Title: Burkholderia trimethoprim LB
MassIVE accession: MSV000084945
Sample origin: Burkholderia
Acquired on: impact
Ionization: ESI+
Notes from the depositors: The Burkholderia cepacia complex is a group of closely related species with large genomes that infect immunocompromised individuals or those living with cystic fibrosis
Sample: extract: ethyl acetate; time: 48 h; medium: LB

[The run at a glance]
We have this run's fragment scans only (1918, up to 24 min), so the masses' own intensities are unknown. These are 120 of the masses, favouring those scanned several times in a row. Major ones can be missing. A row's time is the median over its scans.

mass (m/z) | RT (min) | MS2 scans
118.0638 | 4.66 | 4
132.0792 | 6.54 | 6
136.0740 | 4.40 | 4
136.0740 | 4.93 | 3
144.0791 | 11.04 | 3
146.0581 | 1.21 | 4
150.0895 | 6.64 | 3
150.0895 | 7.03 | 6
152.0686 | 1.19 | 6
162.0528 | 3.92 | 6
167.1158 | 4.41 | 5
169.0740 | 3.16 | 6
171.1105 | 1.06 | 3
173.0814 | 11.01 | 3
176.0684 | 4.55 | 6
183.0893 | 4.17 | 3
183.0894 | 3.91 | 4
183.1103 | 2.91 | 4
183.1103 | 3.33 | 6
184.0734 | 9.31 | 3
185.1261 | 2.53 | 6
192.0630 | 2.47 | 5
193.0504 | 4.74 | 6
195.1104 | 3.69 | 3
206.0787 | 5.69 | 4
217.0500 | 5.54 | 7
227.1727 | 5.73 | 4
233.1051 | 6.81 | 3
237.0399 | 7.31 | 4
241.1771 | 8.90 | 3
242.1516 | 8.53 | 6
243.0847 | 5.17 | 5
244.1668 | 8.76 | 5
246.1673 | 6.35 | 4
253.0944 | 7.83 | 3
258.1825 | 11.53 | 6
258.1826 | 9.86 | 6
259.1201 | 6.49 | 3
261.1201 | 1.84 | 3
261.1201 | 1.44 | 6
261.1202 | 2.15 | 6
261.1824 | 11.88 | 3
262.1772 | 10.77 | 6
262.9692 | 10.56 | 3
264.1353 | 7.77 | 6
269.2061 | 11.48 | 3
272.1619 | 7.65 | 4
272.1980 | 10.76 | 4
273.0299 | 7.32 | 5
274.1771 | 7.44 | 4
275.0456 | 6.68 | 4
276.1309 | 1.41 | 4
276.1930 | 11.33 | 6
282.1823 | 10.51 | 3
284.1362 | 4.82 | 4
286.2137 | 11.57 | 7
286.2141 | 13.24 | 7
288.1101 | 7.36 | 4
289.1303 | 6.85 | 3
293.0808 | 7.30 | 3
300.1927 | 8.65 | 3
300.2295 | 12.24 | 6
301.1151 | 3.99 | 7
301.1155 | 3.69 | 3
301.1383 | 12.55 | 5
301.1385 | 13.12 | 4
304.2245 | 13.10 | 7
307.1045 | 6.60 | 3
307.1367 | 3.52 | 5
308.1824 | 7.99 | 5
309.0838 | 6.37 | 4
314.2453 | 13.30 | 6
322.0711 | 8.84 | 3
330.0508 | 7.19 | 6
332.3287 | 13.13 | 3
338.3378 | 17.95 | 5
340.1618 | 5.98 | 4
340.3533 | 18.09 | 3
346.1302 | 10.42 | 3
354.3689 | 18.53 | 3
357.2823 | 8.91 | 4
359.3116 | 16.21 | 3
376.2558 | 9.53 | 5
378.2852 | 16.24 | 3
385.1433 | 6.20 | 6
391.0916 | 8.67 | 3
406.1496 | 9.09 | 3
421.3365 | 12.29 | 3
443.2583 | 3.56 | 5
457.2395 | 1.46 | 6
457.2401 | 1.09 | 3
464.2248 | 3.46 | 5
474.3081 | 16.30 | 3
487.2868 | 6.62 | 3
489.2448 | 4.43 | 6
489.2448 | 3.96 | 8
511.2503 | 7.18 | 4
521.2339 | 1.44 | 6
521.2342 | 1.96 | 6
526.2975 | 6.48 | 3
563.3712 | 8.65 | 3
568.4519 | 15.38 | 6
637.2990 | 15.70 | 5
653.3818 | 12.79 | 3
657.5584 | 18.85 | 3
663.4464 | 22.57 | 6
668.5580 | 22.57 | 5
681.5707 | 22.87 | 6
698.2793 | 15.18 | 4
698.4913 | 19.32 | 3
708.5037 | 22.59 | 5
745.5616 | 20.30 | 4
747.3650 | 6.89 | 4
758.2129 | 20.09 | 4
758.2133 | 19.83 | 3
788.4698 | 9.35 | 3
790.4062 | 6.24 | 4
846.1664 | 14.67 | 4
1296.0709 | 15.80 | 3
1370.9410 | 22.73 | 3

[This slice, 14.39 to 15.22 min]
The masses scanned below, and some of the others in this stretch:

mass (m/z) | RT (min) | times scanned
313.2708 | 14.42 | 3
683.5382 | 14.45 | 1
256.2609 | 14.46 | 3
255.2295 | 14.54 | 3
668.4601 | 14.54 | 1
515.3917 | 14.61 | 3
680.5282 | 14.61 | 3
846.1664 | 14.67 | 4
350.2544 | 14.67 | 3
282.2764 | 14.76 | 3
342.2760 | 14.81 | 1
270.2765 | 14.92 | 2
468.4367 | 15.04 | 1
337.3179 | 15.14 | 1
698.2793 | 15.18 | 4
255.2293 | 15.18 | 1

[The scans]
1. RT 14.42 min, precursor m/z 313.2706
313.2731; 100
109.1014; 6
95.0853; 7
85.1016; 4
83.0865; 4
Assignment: The ion is C19H37O3+.
Fragment ions: 85.1016 = C6H13+; 95.0853 = C7H11+; 109.1014 = C8H13+; 313.2731 = C19H37O3+ (precursor)

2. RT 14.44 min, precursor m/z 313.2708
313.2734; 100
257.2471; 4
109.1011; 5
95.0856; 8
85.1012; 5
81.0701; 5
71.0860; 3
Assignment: The ion is C19H37O3+.
Fragment ions: 71.0860 = C5H11+; 81.0701 = C6H9+; 85.1012 = C6H13+; 95.0856 = C7H11+; 109.1011 = C8H13+; 257.2471 = C16H33O2+ (loss of C3H4O); 313.2734 = C19H37O3+ (precursor)

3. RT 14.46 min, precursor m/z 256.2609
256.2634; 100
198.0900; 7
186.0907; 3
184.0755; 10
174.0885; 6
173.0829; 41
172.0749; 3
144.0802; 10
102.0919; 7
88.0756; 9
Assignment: Best ion formula, uncertain: C16H34NO+.

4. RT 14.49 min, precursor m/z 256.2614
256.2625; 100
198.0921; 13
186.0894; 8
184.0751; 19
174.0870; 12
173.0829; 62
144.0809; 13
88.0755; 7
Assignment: By mass alone: 88.0755 C4H10NO+.

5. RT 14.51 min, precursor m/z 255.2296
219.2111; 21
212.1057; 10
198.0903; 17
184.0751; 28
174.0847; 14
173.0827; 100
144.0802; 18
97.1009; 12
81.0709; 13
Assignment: Best ion formula, uncertain: C16H31O2+. Some main peaks are unassigned, so the spectrum may be mixed.

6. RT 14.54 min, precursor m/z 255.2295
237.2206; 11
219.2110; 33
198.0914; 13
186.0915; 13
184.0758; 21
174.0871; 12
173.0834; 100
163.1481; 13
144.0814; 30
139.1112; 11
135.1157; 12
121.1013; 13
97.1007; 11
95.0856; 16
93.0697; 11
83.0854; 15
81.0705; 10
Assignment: C16H31O2+; most likely C16H30O2 as [M+H]+. No structure assigned. Some main peaks are unassigned, so the spectrum may be mixed.

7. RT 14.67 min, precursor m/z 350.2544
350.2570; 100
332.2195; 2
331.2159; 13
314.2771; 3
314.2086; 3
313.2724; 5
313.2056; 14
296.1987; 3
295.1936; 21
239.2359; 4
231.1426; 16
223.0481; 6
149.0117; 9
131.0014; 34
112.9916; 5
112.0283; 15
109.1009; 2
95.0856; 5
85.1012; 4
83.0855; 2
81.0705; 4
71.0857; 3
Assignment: By mass alone: 109.1009 C8H13+, 95.0856 C7H11+, 85.1012 C6H13+, 83.0855 C6H11+, 71.0857 C5H11+.

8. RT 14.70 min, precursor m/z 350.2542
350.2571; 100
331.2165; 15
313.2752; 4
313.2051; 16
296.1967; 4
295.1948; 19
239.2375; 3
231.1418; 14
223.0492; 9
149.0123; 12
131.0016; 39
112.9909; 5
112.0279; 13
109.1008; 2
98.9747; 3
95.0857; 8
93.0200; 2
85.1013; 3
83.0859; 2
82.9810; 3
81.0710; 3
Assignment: By mass alone: 109.1008 C8H13+, 95.0857 C7H11+, 85.1013 C6H13+, 83.0859 C6H11+.

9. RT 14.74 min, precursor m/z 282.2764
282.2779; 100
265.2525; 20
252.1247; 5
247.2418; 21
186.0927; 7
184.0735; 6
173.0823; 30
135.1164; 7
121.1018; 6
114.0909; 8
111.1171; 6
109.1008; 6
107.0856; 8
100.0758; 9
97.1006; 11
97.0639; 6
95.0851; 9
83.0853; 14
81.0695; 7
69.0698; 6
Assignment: The ion is C18H36NO+.
Fragment ions: 69.0698 = C5H9+; 81.0695 = C6H9+; 83.0853 = C6H11+ (loss of C12H25NO); 95.0851 = C7H11+ (loss of C11H25NO); 97.0639 = C6H9O+ (loss of C12H27N); 97.1006 = C7H13+ (loss of C11H23NO); 100.0758 = C5H10NO+ (loss of C13H26); 107.0856 = C8H11+; 109.1008 = C8H13+ (loss of C10H23NO); 111.1171 = C8H15+ (loss of C10H21NO); 114.0909 = C6H12NO+ (loss of C12H24); 121.1018 = C9H13+; 135.1164 = C10H15+; 247.2418 = C18H31+ (loss of H2O + NH3); 265.2525 = C18H33O+ (loss of NH3); 282.2779 = C18H36NO+ (precursor)

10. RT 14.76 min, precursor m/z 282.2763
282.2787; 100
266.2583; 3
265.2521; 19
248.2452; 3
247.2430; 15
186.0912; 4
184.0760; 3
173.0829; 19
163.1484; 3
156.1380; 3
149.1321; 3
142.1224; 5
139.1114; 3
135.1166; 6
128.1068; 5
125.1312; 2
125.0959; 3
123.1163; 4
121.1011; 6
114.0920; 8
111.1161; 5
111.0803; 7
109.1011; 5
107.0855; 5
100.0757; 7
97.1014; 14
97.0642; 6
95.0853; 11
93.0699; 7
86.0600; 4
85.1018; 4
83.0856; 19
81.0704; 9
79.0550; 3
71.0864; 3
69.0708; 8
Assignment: The ion is C18H36NO+. Likely class: Fatty Acyls.
Fragment ions: 69.0708 = C5H9+; 71.0864 = C5H11+; 79.0550 = C6H7+; 81.0704 = C6H9+; 83.0856 = C6H11+ (loss of C12H25NO); 85.1018 = C6H13+ (loss of C12H23NO); 86.0600 = C4H8NO+ (loss of C14H28); 93.0699 = C7H9+; 95.0853 = C7H11+ (loss of C11H25NO); 97.0642 = C6H9O+ (loss of C12H27N); 97.1014 = C7H13+ (loss of C11H23NO); 100.0757 = C5H10NO+ (loss of C13H26); 107.0855 = C8H11+; 109.1011 = C8H13+ (loss of C10H23NO); 111.0803 = C7H11O+ (loss of C11H25N); 111.1161 = C8H15+ (loss of C10H21NO); 114.0920 = C6H12NO+ (loss of C12H24); 121.1011 = C9H13+; 123.1163 = C9H15+ (loss of C9H21NO); 125.0959 = C8H13O+ (loss of C10H23N); 128.1068 = C7H14NO+ (loss of C11H22); 135.1166 = C10H15+; 139.1114 = C9H15O+ (loss of C9H21N); 142.1224 = C8H16NO+ (loss of C10H20); 149.1321 = C11H17+; 156.1380 = C9H18NO+ (loss of C9H18); 265.2521 = C18H33O+ (loss of NH3); 282.2787 = C18H36NO+ (precursor)

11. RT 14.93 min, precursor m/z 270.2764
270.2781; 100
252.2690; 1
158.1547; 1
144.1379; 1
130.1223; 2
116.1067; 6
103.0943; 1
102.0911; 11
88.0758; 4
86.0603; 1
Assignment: C17H36NO+; most likely C17H35NO as [M+H]+. No structure assigned. Likely class: Fatty Acyls.
Fragment ions: 86.0603 = C4H8NO+ (loss of C13H28); 88.0758 = C4H10NO+ (loss of C13H26); 102.0911 = C5H12NO+ (loss of C12H24); 116.1067 = C6H14NO+ (loss of C11H22); 130.1223 = C7H16NO+ (loss of C10H20); 144.1379 = C8H18NO+ (loss of C9H18); 252.2690 = C17H34N+ (loss of H2O); 270.2781 = C17H36NO+ (precursor)

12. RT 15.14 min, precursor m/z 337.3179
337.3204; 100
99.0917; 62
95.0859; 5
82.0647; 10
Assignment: The ion is C21H41N2O+.
Fragment ions: 82.0647 = C5H8N+; 95.0859 = C7H11+; 99.0917 = C5H11N2+; 337.3204 = C21H41N2O+ (precursor)

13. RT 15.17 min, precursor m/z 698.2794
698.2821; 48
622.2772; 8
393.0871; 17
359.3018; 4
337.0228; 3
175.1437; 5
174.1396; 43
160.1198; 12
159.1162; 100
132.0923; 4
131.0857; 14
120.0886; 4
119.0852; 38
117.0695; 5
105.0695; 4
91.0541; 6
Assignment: By mass alone: 159.1162 C12H15+, 131.0857 C10H11+, 119.0852 C9H11+, 117.0695 C9H9+, 91.0541 C7H7+.

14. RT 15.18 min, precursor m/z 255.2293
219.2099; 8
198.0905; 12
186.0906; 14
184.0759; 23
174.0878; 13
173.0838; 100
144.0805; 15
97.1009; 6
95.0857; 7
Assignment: C16H31O2+; most likely C16H30O2 as [M+H]+. No structure assigned. Some main peaks are unassigned, so the spectrum may be mixed.

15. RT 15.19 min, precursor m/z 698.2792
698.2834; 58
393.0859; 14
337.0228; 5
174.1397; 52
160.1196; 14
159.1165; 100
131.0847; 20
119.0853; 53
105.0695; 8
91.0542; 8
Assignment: By mass alone: 159.1165 C12H15+, 119.0853 C9H11+, 105.0695 C8H9+, 91.0542 C7H7+.

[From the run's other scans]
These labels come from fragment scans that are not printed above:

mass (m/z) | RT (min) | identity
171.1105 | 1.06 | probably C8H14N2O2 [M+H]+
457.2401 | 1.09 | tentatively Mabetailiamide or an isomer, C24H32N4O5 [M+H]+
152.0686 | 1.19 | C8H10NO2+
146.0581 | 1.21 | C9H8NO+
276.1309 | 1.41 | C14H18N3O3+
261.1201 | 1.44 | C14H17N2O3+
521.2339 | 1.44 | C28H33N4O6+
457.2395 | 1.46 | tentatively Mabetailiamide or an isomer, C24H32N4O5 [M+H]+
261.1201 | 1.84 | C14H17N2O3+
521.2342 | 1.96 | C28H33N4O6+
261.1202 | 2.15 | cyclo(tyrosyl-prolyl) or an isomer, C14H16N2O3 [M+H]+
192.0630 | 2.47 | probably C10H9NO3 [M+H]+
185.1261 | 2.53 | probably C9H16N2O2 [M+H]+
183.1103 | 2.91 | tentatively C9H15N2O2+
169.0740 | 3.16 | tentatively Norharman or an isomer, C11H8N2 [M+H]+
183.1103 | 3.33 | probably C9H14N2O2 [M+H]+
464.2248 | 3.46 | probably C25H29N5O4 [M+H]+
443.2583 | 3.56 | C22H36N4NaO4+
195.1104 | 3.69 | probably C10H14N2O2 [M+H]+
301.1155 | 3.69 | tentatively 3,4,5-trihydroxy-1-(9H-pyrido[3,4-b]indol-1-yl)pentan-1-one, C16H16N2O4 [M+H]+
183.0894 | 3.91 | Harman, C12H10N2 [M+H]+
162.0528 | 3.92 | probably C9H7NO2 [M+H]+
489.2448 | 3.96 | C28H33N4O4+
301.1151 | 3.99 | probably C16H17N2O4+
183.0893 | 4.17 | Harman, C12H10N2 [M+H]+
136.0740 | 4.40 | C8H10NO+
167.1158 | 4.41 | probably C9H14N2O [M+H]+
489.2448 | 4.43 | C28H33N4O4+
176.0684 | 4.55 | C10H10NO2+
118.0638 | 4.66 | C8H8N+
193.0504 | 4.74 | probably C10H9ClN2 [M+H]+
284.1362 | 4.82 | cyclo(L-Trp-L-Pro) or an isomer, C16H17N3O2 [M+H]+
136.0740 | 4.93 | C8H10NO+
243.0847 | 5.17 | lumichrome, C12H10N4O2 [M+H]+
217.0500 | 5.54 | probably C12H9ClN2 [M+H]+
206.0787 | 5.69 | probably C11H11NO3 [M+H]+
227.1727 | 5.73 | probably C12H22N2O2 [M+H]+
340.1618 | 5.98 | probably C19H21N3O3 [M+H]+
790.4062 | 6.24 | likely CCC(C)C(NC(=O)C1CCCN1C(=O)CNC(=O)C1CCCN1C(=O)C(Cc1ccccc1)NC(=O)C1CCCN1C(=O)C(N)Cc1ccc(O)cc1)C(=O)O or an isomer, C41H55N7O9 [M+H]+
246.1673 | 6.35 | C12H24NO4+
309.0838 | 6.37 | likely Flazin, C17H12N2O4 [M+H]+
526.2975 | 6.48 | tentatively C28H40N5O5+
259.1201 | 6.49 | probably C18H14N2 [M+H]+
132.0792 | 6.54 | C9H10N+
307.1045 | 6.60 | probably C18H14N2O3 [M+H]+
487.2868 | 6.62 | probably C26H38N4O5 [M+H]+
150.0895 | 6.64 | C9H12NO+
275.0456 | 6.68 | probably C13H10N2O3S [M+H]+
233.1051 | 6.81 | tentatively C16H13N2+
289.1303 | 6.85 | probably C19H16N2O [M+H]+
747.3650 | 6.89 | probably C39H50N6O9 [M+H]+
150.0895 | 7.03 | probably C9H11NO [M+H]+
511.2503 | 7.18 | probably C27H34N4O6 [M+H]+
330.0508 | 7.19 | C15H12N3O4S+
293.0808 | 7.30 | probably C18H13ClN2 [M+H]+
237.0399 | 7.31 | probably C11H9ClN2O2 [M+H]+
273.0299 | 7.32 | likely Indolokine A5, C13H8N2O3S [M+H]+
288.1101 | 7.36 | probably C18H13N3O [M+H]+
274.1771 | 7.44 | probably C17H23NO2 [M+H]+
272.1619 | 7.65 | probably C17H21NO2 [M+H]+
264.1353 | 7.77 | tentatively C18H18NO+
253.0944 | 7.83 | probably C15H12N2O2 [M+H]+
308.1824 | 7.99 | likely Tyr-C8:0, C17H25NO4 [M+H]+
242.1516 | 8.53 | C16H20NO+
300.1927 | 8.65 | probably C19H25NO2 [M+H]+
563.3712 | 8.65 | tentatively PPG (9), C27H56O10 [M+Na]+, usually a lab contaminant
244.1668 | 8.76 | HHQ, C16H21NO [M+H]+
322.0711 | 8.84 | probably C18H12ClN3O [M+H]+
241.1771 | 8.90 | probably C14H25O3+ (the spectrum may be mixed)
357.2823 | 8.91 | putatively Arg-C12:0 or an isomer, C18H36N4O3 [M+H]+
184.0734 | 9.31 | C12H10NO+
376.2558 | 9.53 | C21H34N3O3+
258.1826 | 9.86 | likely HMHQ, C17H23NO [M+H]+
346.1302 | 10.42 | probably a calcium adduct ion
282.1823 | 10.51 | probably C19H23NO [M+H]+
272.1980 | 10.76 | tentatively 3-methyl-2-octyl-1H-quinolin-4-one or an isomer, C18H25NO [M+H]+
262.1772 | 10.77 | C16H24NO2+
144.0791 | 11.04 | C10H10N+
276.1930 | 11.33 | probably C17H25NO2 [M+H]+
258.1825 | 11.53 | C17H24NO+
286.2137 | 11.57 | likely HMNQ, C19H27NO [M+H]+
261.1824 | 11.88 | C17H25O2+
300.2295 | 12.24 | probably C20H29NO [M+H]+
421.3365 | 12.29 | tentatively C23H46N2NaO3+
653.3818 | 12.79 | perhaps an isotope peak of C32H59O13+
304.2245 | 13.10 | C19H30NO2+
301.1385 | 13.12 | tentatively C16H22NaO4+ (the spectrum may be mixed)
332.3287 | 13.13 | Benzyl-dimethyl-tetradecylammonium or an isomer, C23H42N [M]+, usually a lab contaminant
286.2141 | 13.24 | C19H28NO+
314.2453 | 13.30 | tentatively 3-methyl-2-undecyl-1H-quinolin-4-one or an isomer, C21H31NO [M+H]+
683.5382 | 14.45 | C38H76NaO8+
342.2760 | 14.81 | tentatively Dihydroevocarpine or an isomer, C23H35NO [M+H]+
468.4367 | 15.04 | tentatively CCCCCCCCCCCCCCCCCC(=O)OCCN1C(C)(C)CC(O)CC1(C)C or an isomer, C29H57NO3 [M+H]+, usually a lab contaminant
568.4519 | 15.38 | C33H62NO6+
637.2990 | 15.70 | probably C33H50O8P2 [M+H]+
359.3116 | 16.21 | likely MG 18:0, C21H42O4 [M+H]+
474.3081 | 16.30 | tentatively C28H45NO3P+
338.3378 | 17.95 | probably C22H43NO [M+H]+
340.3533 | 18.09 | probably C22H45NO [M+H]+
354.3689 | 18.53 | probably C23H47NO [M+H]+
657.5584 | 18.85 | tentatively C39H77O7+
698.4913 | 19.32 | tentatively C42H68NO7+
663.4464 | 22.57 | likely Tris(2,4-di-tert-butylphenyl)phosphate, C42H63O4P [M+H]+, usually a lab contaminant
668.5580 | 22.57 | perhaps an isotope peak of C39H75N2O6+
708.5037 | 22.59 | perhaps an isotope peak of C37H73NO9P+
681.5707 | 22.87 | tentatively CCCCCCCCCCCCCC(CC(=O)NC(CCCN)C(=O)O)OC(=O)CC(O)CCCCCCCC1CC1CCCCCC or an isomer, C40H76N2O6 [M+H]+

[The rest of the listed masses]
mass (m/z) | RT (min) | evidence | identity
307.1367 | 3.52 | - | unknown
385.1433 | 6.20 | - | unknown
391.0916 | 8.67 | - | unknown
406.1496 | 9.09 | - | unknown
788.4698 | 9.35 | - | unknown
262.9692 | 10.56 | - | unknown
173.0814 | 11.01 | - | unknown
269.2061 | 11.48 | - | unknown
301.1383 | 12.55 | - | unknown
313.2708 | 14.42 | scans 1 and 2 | C19H37O3+
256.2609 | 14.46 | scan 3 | tentatively C16H34NO+
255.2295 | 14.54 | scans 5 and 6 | probably C16H30O2 [M+H]+ (the spectrum may be mixed)
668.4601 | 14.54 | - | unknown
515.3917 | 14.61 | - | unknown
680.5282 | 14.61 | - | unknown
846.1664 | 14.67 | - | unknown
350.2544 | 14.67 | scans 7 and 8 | unknown
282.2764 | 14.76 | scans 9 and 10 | C18H36NO+
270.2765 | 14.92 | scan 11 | probably C17H35NO [M+H]+
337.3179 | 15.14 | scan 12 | C21H41N2O+
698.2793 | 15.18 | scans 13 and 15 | unknown
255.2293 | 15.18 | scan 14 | probably C16H30O2 [M+H]+ (the spectrum may be mixed)
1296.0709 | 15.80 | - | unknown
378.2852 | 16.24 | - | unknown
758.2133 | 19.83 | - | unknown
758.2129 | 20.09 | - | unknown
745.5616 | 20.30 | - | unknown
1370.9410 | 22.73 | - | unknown